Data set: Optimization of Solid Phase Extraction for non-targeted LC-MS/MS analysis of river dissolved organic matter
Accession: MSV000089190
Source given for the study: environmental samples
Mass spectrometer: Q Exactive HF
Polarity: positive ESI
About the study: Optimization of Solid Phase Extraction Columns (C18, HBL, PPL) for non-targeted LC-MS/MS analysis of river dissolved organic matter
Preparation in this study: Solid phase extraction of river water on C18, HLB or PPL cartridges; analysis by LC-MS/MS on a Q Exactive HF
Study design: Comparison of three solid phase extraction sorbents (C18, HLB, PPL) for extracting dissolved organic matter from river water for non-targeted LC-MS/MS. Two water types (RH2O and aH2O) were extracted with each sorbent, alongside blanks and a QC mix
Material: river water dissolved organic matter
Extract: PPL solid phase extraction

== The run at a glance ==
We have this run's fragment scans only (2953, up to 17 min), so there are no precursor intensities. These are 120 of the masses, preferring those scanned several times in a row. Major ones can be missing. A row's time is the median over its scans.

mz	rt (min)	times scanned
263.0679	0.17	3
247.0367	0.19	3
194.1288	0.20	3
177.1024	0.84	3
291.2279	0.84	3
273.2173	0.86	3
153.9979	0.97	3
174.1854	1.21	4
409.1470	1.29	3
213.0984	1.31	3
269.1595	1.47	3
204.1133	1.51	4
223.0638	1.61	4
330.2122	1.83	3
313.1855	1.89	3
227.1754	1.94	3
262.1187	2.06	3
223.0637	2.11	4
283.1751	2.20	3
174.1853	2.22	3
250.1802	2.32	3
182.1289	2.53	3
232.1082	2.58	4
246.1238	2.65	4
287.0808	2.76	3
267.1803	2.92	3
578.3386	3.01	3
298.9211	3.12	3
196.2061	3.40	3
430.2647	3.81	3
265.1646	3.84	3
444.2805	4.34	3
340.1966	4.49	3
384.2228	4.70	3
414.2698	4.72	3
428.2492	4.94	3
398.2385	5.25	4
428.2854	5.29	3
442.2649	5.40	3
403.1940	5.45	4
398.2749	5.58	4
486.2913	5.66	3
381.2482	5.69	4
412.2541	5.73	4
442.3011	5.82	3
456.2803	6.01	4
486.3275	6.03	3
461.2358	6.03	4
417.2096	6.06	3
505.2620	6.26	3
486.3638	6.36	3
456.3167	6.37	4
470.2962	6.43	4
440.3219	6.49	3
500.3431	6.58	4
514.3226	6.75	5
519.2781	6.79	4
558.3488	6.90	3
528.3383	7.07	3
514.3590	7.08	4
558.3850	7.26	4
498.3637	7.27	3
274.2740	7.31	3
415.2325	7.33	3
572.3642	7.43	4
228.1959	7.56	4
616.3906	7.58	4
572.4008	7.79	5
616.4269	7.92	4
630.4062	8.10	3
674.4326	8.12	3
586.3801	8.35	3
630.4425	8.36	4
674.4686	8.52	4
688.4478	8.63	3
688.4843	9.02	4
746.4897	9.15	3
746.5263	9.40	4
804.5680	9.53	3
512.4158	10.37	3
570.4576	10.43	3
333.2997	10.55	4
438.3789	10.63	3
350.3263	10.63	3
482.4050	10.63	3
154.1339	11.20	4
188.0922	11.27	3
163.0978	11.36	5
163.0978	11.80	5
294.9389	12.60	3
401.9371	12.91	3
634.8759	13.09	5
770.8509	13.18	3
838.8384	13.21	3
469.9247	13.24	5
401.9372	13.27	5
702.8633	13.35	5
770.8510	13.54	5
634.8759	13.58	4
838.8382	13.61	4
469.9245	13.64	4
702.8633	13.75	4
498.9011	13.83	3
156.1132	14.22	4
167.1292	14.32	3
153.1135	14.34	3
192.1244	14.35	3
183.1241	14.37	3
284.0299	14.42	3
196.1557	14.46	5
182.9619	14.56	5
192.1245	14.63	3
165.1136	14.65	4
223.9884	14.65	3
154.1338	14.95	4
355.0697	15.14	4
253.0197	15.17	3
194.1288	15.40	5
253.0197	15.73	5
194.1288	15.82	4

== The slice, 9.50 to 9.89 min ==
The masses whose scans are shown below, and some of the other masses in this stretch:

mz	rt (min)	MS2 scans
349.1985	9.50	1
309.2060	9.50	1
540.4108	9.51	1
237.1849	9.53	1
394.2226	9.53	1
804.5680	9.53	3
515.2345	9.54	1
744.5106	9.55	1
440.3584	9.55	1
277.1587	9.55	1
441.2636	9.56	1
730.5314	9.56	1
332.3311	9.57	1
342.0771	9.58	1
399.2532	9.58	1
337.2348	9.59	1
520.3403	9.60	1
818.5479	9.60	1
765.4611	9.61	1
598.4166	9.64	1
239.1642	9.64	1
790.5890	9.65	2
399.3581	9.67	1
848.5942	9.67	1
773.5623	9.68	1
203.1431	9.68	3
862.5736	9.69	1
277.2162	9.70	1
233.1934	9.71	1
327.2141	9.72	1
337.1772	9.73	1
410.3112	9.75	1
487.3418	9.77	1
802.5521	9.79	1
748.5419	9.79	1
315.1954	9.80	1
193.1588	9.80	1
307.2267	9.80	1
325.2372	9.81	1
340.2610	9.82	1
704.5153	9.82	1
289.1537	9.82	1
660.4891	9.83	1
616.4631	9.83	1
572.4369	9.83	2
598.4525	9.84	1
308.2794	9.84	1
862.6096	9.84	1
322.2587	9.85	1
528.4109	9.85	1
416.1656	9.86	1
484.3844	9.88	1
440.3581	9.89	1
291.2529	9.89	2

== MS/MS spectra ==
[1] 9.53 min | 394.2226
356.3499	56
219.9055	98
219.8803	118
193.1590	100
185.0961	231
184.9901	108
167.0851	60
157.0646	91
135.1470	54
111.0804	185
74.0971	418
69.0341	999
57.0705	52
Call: Ion formula probably C21H32NO6+. Another ion of the same compound would help confirm this. Confidence 0.85.
Peak assignments:
- 57.0705: C4H9+
- 69.0341: C4H5O+
- 111.0804: C7H11O+
- 157.0646: C11H9O+
- 167.0851: C13H11+
- 185.0961: C13H13O+
- 193.1590: C13H21O+

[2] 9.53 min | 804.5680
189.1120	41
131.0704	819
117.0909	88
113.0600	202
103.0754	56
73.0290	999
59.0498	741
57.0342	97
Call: Tentatively CC(O)COC(C)COC(C)COC(C)COC(C)COC(C)COC(C)COC(C)COC(C)COC(C)COC(C)COC(C)COCCC(=O)O (C39H78O15, [M+NH4]+). Confidence 0.66.
Candidates for C39H78O15 [M+NH4]+, with the chance of each:
- CC(O)COC(C)COC(C)COC(C)COC(C)COC(C)COC(C)COC(C)COC(C)COC(C)COC(C)COC(C)COCCC(=O)O, p=0.66
- other, p=0.34
Peak assignments:
- 57.0342: C3H5O+
- 59.0498: C3H7O+
- 73.0290: C3H5O2+
- 103.0754: C5H11O2+
- 113.0600: C6H9O2+
- 117.0909: C6H13O2+
- 131.0704: C6H11O3+
- 189.1120: C9H17O4+

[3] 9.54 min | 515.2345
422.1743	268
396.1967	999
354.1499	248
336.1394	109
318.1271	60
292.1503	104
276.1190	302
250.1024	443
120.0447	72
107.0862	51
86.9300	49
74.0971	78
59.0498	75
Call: Tentatively CC(C)c1c(C(=O)Nc2ccccc2)c(-c2ccccc2)c(-c2ccc(F)cc2)n1CCC(O)CC(=O)O (C31H31FN2O4, [M+H]+). Confidence 0.68. Likely class: Pyrroles.
Candidates for C31H31FN2O4 [M+H]+, with the chance of each:
- CC(C)c1c(C(=O)Nc2ccccc2)c(-c2ccccc2)c(-c2ccc(F)cc2)n1CCC(O)CC(=O)O, p=0.68
- other, p=0.32
Peak assignments:
- 59.0498: C3H7O+
- 74.0971: C4H12N+
- 120.0447: C7H6NO+
- 250.1024: C17H13FN+
- 276.1190: C19H15FN+
- 292.1503: C20H19FN+

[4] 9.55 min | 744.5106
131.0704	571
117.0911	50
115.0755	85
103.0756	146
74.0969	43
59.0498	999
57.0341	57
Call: C36H74NO14+; most likely C36H70O14 as [M+NH4]+. No structure assigned. Confidence 0.76.
Peak assignments:
- 57.0341: C3H5O+
- 59.0498: C3H7O+
- 103.0756: C5H11O2+
- 115.0755: C6H11O2+
- 117.0911: C6H13O2+
- 131.0704: C6H11O3+

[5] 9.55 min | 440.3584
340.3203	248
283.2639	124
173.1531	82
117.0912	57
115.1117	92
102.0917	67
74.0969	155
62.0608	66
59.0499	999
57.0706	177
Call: C22H50NO7+; most likely C22H46O7 as [M+NH4]+. No structure assigned. This scan alone may not settle the call. Confidence 0.92.
Candidates for C22H46O7 [M+NH4]+, with the chance of each:
- CCCCOCC(C)OCC(C)OCC(C)OCC(C)OCC(C)OCC(C)O, p=0.40
- CCCCOC(C)COC(C)COC(C)COC(C)COC(C)COC(C)CO, p=0.13
- CC(C)COC(C)COC(C)COC(C)COC(C)COC(C)COC(C)CO, p=0.05
- other, p=0.42
Peak assignments:
- 57.0706: C4H9+
- 59.0499: C3H7O+
- 115.1117: C7H15O+
- 117.0912: C6H13O2+
- 173.1531: C10H21O2+

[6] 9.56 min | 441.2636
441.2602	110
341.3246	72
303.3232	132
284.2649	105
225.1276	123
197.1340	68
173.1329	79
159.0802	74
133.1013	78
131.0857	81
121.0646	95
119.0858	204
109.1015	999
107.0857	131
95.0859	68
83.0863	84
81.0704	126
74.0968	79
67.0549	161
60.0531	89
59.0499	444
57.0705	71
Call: Low-mass fragments fit 173.1329 C13H17+, 133.1013 C10H13+, 131.0857 C10H11+, 121.0646 C8H9O+, 119.0858 C9H11+, 109.1015 C8H13+, 107.0857 C8H11+, 95.0859 C7H11+, 81.0704 C6H9+, 74.0968 C4H12N+.

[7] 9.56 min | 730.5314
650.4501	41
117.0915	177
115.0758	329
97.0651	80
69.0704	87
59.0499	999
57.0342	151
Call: Ion formula probably C36H76NO13+. Confidence 0.67.
Candidates for C36H72O13 [M+NH4]+, with the chance of each:
- CC(O)COC(C)COC(C)COC(C)COC(C)COC(C)COC(C)COC(C)COC(C)COC(C)COC(C)COCC1CO1 (in silico), p=0.12
- other, p=0.88
Peak assignments:
- 57.0342: C3H5O+
- 59.0499: C3H7O+
- 69.0704: C5H9+
- 97.0651: C6H9O+
- 115.0758: C6H11O2+
- 117.0915: C6H13O2+
- 650.4501: C33H64NO11+

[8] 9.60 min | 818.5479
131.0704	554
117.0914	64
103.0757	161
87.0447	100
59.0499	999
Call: Ion formula probably C39H80NO16+. Confidence 0.58.
Peak assignments:
- 59.0499: C3H7O+
- 87.0447: C4H7O2+
- 103.0757: C5H11O2+
- 117.0914: C6H13O2+
- 131.0704: C6H11O3+

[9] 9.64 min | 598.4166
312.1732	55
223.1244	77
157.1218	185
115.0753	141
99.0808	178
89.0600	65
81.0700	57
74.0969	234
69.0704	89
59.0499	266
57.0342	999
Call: Ion formula probably C29H60NO11+. Confidence 0.84.
Peak assignments:
- 57.0342: C3H5O+
- 59.0499: C3H7O+
- 69.0704: C5H9+
- 81.0700: C6H9+
- 89.0600: C4H9O2+
- 99.0808: C6H11O+
- 115.0753: C6H11O2+
- 157.1218: C9H17O2+

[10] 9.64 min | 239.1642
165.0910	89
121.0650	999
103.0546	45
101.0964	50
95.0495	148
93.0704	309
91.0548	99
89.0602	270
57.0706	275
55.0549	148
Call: Tentatively 2-(2-butoxyethoxy)ethoxybenzene, CCCCOCCOCCOc1ccccc1 (C14H22O3, [M+H]+). Confidence 0.67.
Candidates for C14H22O3 [M+H]+, with the chance of each:
- 2-(2-butoxyethoxy)ethoxybenzene, CCCCOCCOCCOc1ccccc1, p=0.67
- other, p=0.33
Peak assignments:
- 55.0549: C4H7+
- 57.0706: C4H9+
- 91.0548: C7H7+
- 93.0704: C7H9+
- 95.0495: C6H7O+
- 101.0964: C6H13O+
- 103.0546: C8H7+
- 121.0650: C8H9O+
- 165.0910: C10H13O2+ (C4H10O lost)

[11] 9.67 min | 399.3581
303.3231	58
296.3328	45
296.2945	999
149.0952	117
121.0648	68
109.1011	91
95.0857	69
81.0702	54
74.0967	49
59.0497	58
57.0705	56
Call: [M+H]+ of C23H46N2O3; probably pendecamaine, CCCCCCCCCCCCCCCC(=O)NCCC[N+](C)(C)CC(=O)[O-] or a near isomer. Confidence 0.77. Likely class: Carboxylic acids and derivatives.
Peak assignments:
- 57.0705: C4H9+
- 59.0497: C3H7O+
- 74.0967: C4H12N+
- 81.0702: C6H9+
- 95.0857: C7H11+
- 109.1011: C8H13+
- 121.0648: C8H9O+
- 296.2945: C19H38NO+

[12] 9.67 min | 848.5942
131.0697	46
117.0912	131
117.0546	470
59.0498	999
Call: Low-mass fragments fit 117.0912 C6H13O2+, 117.0546 C5H9O3+.

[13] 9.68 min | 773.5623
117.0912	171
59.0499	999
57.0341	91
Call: Likely CC(O)COC(C)COC(C)COC(C)COC(C)COC(C)COC(C)COC(C)COC(C)COC(C)COC(C)COC(C)COC(C)CO (C39H80O14, [M+H]+). Confidence 0.76. Likely class: Organooxygen compounds.
Candidates for C39H80O14 [M+H]+, with the chance of each:
- CC(O)COC(C)COC(C)COC(C)COC(C)COC(C)COC(C)COC(C)COC(C)COC(C)COC(C)COC(C)COC(C)CO, p=0.76
- other, p=0.24
Peak assignments:
- 57.0341: C3H5O+
- 59.0499: C3H7O+
- 117.0912: C6H13O2+

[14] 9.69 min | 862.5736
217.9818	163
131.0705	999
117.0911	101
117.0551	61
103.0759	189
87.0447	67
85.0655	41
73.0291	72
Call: Low-mass fragments fit 131.0705 C6H11O3+, 117.0911 C6H13O2+, 117.0551 C5H9O3+, 103.0759 C5H11O2+.

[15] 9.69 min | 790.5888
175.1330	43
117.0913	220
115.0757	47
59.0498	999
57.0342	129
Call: Appears at about the same time as scan 13, and the two masses fit one molecule, C39H80O14, as [M+H]+ there and [M+NH4]+ here. Likely CC(O)COC(C)COC(C)COC(C)COC(C)COC(C)COC(C)COC(C)COC(C)COC(C)COC(C)COC(C)COC(C)CO (C39H80O14, [M+NH4]+). Confidence 0.77.
Candidates for C39H80O14 [M+NH4]+, with the chance of each:
- CC(O)COC(C)COC(C)COC(C)COC(C)COC(C)COC(C)COC(C)COC(C)COC(C)COC(C)COC(C)COC(C)CO, p=0.77
- other, p=0.23
Peak assignments:
- 57.0342: C3H5O+
- 59.0498: C3H7O+
- 115.0757: C6H11O2+
- 117.0913: C6H13O2+
- 175.1330: C9H19O3+

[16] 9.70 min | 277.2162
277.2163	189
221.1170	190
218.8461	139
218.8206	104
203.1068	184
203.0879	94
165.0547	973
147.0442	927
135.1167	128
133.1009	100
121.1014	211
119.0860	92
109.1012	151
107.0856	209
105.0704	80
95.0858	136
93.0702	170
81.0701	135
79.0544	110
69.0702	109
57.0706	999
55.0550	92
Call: Composition C18H29O2+; not identified further.

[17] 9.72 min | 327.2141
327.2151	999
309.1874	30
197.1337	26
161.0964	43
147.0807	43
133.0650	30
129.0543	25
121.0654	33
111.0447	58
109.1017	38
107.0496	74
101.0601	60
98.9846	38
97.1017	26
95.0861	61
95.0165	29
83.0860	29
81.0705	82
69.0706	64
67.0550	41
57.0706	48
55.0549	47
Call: Low-mass fragments fit 121.0654 C8H9O+, 109.1017 C8H13+, 107.0496 C7H7O+, 101.0601 C5H9O2+, 97.1017 C7H13+, 95.0861 C7H11+, 83.0860 C6H11+.

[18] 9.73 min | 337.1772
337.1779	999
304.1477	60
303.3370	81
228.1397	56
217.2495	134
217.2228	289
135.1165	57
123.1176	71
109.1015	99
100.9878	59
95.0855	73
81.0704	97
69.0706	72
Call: Composition C20H26NaO3+; not identified further. Another ion of the same compound would help confirm this.

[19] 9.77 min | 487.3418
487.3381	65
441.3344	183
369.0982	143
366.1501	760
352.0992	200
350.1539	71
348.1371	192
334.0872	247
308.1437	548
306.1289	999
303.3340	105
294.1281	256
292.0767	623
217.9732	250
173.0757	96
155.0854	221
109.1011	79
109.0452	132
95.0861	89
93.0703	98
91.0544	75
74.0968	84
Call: Low-mass fragments fit 155.0854 C12H11+, 109.1011 C8H13+, 95.0861 C7H11+, 93.0703 C7H9+, 91.0544 C7H7+, 74.0968 C4H12N+.

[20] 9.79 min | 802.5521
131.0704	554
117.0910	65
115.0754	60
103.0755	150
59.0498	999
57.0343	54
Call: Low-mass fragments fit 131.0704 C6H11O3+, 117.0910 C6H13O2+, 115.0754 C6H11O2+, 103.0755 C5H11O2+.

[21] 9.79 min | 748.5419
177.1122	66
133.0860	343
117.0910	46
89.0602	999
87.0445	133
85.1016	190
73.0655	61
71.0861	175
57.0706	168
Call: [M+NH4]+ of C36H74O14; a weak lead is CCCCCCCCCCOCCOCCOCCOCCOCCOCCOCCOCCOCCOCCOCCOCCOCCO or something close to it. Confidence 0.61. Likely class: Organooxygen compounds.
Peak assignments:
- 57.0706: C4H9+
- 71.0861: C5H11+
- 73.0655: C4H9O+
- 85.1016: C6H13+
- 87.0445: C4H7O2+
- 89.0602: C4H9O2+
- 117.0910: C6H13O2+
- 133.0860: C6H13O3+
- 177.1122: C8H17O4+

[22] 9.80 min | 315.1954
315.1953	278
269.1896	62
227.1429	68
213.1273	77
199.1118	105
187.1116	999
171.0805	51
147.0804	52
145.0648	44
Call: [M+H]+, C20H26O3, C1CCC2(C)c3ccc(C(C)C)cc3C(=O)CC2C1(C)C(=O)O, 1,4a-dimethyl-9-oxo-7-propan-2-yl-3,4,10,10a-tetrahydro-2H-phenanthrene-1-carboxylic acid [level 2]. Class: Prenol lipids.
Peak assignments:
- 145.0648: C10H9O+
- 147.0804: C10H11O+
- 171.0805: C12H11O+
- 187.1116: C13H15O+
- 199.1118: C14H15O+
- 213.1273: C15H17O+
- 227.1429: C16H19O+ (C4H8O2 lost)
- 269.1896: C19H25O+ (CH2O2 lost)
- 315.1953: C20H27O3+ precursor

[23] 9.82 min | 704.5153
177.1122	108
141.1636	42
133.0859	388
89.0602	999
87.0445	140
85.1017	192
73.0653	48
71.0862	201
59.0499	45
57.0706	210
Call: [M+NH4]+ of C34H70O13; a weak lead is CCCCCCCCCCOCCOCCOCCOCCOCCOCCOCCOCCOCCOCCOCCOCCO or something close to it. Confidence 0.58. Likely class: Organooxygen compounds.
Peak assignments:
- 57.0706: C4H9+
- 59.0499: C3H7O+
- 71.0862: C5H11+
- 73.0653: C4H9O+
- 85.1017: C6H13+
- 87.0445: C4H7O2+
- 89.0602: C4H9O2+
- 133.0859: C6H13O3+
- 141.1636: C10H21+
- 177.1122: C8H17O4+

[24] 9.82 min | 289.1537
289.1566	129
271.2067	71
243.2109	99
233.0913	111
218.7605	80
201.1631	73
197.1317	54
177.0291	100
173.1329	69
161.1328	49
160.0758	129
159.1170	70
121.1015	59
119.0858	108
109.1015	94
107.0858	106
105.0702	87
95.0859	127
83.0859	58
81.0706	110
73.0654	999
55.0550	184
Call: Ion formula probably C16H21N2O3+. Confidence 0.74.
Peak assignments:
- 55.0550: C4H7+
- 73.0654: C4H9O+
- 81.0706: C6H9+
- 83.0859: C6H11+
- 95.0859: C7H11+
- 105.0702: C8H9+
- 107.0858: C8H11+
- 109.1015: C8H13+
- 119.0858: C9H11+
- 121.1015: C9H13+
- 159.1170: C12H15+
- 160.0758: C10H10NO+
- 161.1328: C12H17+
- 173.1329: C13H17+
- 177.0291: C8H5N2O3+
- 201.1631: C15H21+ (CN2O3 lost)
- 289.1566: C16H21N2O3+ precursor

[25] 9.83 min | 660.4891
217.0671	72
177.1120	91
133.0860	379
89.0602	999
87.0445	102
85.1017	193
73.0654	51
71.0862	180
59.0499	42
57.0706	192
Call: [M+NH4]+ of C32H66O12; a weak lead is CCCCCCCCCCOCCOCCOCCOCCOCCOCCOCCOCCOCCOCCOCCO or something close to it. Confidence 0.61. Likely class: Organooxygen compounds.
Peak assignments:
- 57.0706: C4H9+
- 59.0499: C3H7O+
- 71.0862: C5H11+
- 73.0654: C4H9O+
- 85.1017: C6H13+
- 87.0445: C4H7O2+
- 89.0602: C4H9O2+
- 133.0860: C6H13O3+
- 177.1120: C8H17O4+

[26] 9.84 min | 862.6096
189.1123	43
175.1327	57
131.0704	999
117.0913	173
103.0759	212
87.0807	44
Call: Ion formula probably C42H88NO16+. Confidence 0.57.
Candidates for C42H84O16 [M+NH4]+, with the chance of each:
- CC(O)COC(C)COC(C)COC(C)COC(C)COC(C)COC(C)COC(C)COC(C)COC(C)COC(C)COC(C)COC(C)COC(C)C(=O)O (in silico), p=0.08
- CC(O)COC(C)COC(C)COC(C)COC(C)COC(C)COC(C)COC(C)COC(C)COC(C)COC(C)COC(C)COC(C)COCCC(=O)O, p=0.05
- other, p=0.87
Peak assignments:
- 87.0807: C5H11O+
- 103.0759: C5H11O2+
- 117.0913: C6H13O2+
- 131.0704: C6H11O3+
- 175.1327: C9H19O3+
- 189.1123: C9H17O4+

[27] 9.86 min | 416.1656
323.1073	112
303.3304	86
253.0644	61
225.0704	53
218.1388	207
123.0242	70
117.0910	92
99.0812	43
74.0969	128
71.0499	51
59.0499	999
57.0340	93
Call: Low-mass fragments fit 117.0910 C6H13O2+, 74.0969 C4H12N+, 57.0340 C3H5O+.

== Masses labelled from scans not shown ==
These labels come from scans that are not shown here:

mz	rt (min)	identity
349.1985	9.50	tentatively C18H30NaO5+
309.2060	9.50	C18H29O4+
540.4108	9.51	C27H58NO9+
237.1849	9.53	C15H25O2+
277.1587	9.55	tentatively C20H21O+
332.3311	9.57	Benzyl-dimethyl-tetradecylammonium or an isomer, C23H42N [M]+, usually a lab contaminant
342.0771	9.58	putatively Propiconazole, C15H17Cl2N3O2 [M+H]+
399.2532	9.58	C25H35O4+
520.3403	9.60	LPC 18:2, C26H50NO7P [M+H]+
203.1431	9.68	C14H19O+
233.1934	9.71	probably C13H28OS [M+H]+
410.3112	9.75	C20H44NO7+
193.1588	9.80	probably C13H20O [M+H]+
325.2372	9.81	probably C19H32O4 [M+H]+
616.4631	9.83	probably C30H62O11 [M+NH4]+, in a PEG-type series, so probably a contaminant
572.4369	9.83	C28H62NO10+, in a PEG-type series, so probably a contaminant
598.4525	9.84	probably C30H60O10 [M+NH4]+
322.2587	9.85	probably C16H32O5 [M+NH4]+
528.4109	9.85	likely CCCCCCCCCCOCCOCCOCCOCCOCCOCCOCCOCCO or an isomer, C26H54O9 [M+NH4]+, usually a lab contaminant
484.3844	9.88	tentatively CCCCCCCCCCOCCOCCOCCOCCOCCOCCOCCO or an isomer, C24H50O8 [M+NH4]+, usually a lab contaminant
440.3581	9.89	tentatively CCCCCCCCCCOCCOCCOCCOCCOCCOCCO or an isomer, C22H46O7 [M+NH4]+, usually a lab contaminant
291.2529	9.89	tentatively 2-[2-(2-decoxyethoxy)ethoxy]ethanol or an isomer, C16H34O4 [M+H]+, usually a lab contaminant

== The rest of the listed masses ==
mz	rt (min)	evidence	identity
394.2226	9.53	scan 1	tentatively C21H32NO6+
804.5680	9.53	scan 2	tentatively CC(O)COC(C)COC(C)COC(C)COC(C)COC(C)COC(C)COC(C)COC(C)COC(C)COC(C)COC(C)COCCC(=O)O, C39H78O15 [M+NH4]+, usually a lab contaminant
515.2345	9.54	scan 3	tentatively CC(C)c1c(C(=O)Nc2ccccc2)c(-c2ccccc2)c(-c2ccc(F)cc2)n1CCC(O)CC(=O)O, C31H31FN2O4 [M+H]+
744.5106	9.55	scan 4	probably C36H70O14 [M+NH4]+
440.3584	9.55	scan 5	probably C22H46O7 [M+NH4]+, in a PEG-type series, so probably a contaminant
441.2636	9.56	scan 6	unknown
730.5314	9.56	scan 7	tentatively C36H76NO13+
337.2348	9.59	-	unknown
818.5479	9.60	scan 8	tentatively C39H80NO16+
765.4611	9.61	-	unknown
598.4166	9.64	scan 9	tentatively C29H60NO11+
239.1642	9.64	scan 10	tentatively 2-(2-butoxyethoxy)ethoxybenzene, C14H22O3 [M+H]+
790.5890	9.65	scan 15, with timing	probably [M+NH4]+ of the molecule that gives 773.5623 (C39H80O14), usually a lab contaminant
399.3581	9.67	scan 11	likely pendecamaine or an isomer, C23H46N2O3 [M+H]+, usually a lab contaminant
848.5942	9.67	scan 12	unknown
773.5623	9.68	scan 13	likely CC(O)COC(C)COC(C)COC(C)COC(C)COC(C)COC(C)COC(C)COC(C)COC(C)COC(C)COC(C)COC(C)CO, C39H80O14 [M+H]+, usually a lab contaminant
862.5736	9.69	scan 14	unknown
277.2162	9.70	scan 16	probably C18H29O2+
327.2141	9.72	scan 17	unknown
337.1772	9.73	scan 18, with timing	probably [M+Na]+ of the molecule that gives 315.1954 (C20H26O3)
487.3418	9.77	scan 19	unknown
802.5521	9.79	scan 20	unknown
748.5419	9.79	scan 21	tentatively CCCCCCCCCCOCCOCCOCCOCCOCCOCCOCCOCCOCCOCCOCCOCCOCCO or an isomer, C36H74O14 [M+NH4]+, usually a lab contaminant
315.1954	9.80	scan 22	putatively 1,4a-dimethyl-9-oxo-7-propan-2-yl-3,4,10,10a-tetrahydro-2H-phenanthrene-1-carboxylic acid, C20H26O3 [M+H]+
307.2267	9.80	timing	probably [M+H-H2O]+ of the molecule that gives 325.2372 (C19H32O4)
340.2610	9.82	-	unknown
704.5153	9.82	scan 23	tentatively CCCCCCCCCCOCCOCCOCCOCCOCCOCCOCCOCCOCCOCCOCCOCCO or an isomer, C34H70O13 [M+NH4]+, usually a lab contaminant
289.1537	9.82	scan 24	tentatively C16H21N2O3+
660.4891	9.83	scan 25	tentatively CCCCCCCCCCOCCOCCOCCOCCOCCOCCOCCOCCOCCOCCOCCO or an isomer, C32H66O12 [M+NH4]+, usually a lab contaminant
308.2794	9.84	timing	probably [M+NH4]+ of the molecule that gives 291.2529 (tentatively 2-[2-(2-decoxyethoxy)ethoxy]ethanol or an isomer), usually a lab contaminant
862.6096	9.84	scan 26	tentatively C42H88NO16+
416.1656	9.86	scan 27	unknown

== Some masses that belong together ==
- At 9.68 min, 2 masses probably come from one molecule, likely CC(O)COC(C)COC(C)COC(C)COC(C)COC(C)COC(C)COC(C)COC(C)COC(C)COC(C)COC(C)COC(C)CO (C39H80O14), usually a lab contaminant: 773.5623 [M+H]+ and 790.5890 [M+NH4]+.
- At 9.80 min, 2 masses probably come from one molecule, putatively 1,4a-dimethyl-9-oxo-7-propan-2-yl-3,4,10,10a-tetrahydro-2H-phenanthrene-1-carboxylic acid (C20H26O3): 315.1954 [M+H]+ and 337.1772 [M+Na]+.
- At 9.81 min, 2 masses probably come from one molecule, C19H32O4: 325.2372 [M+H]+ and 307.2267 [M+H-H2O]+.
- At 9.89 min, 2 masses probably come from one molecule, tentatively 2-[2-(2-decoxyethoxy)ethoxy]ethanol or an isomer (C16H34O4), usually a lab contaminant: 291.2529 [M+H]+ and 308.2794 [M+NH4]+.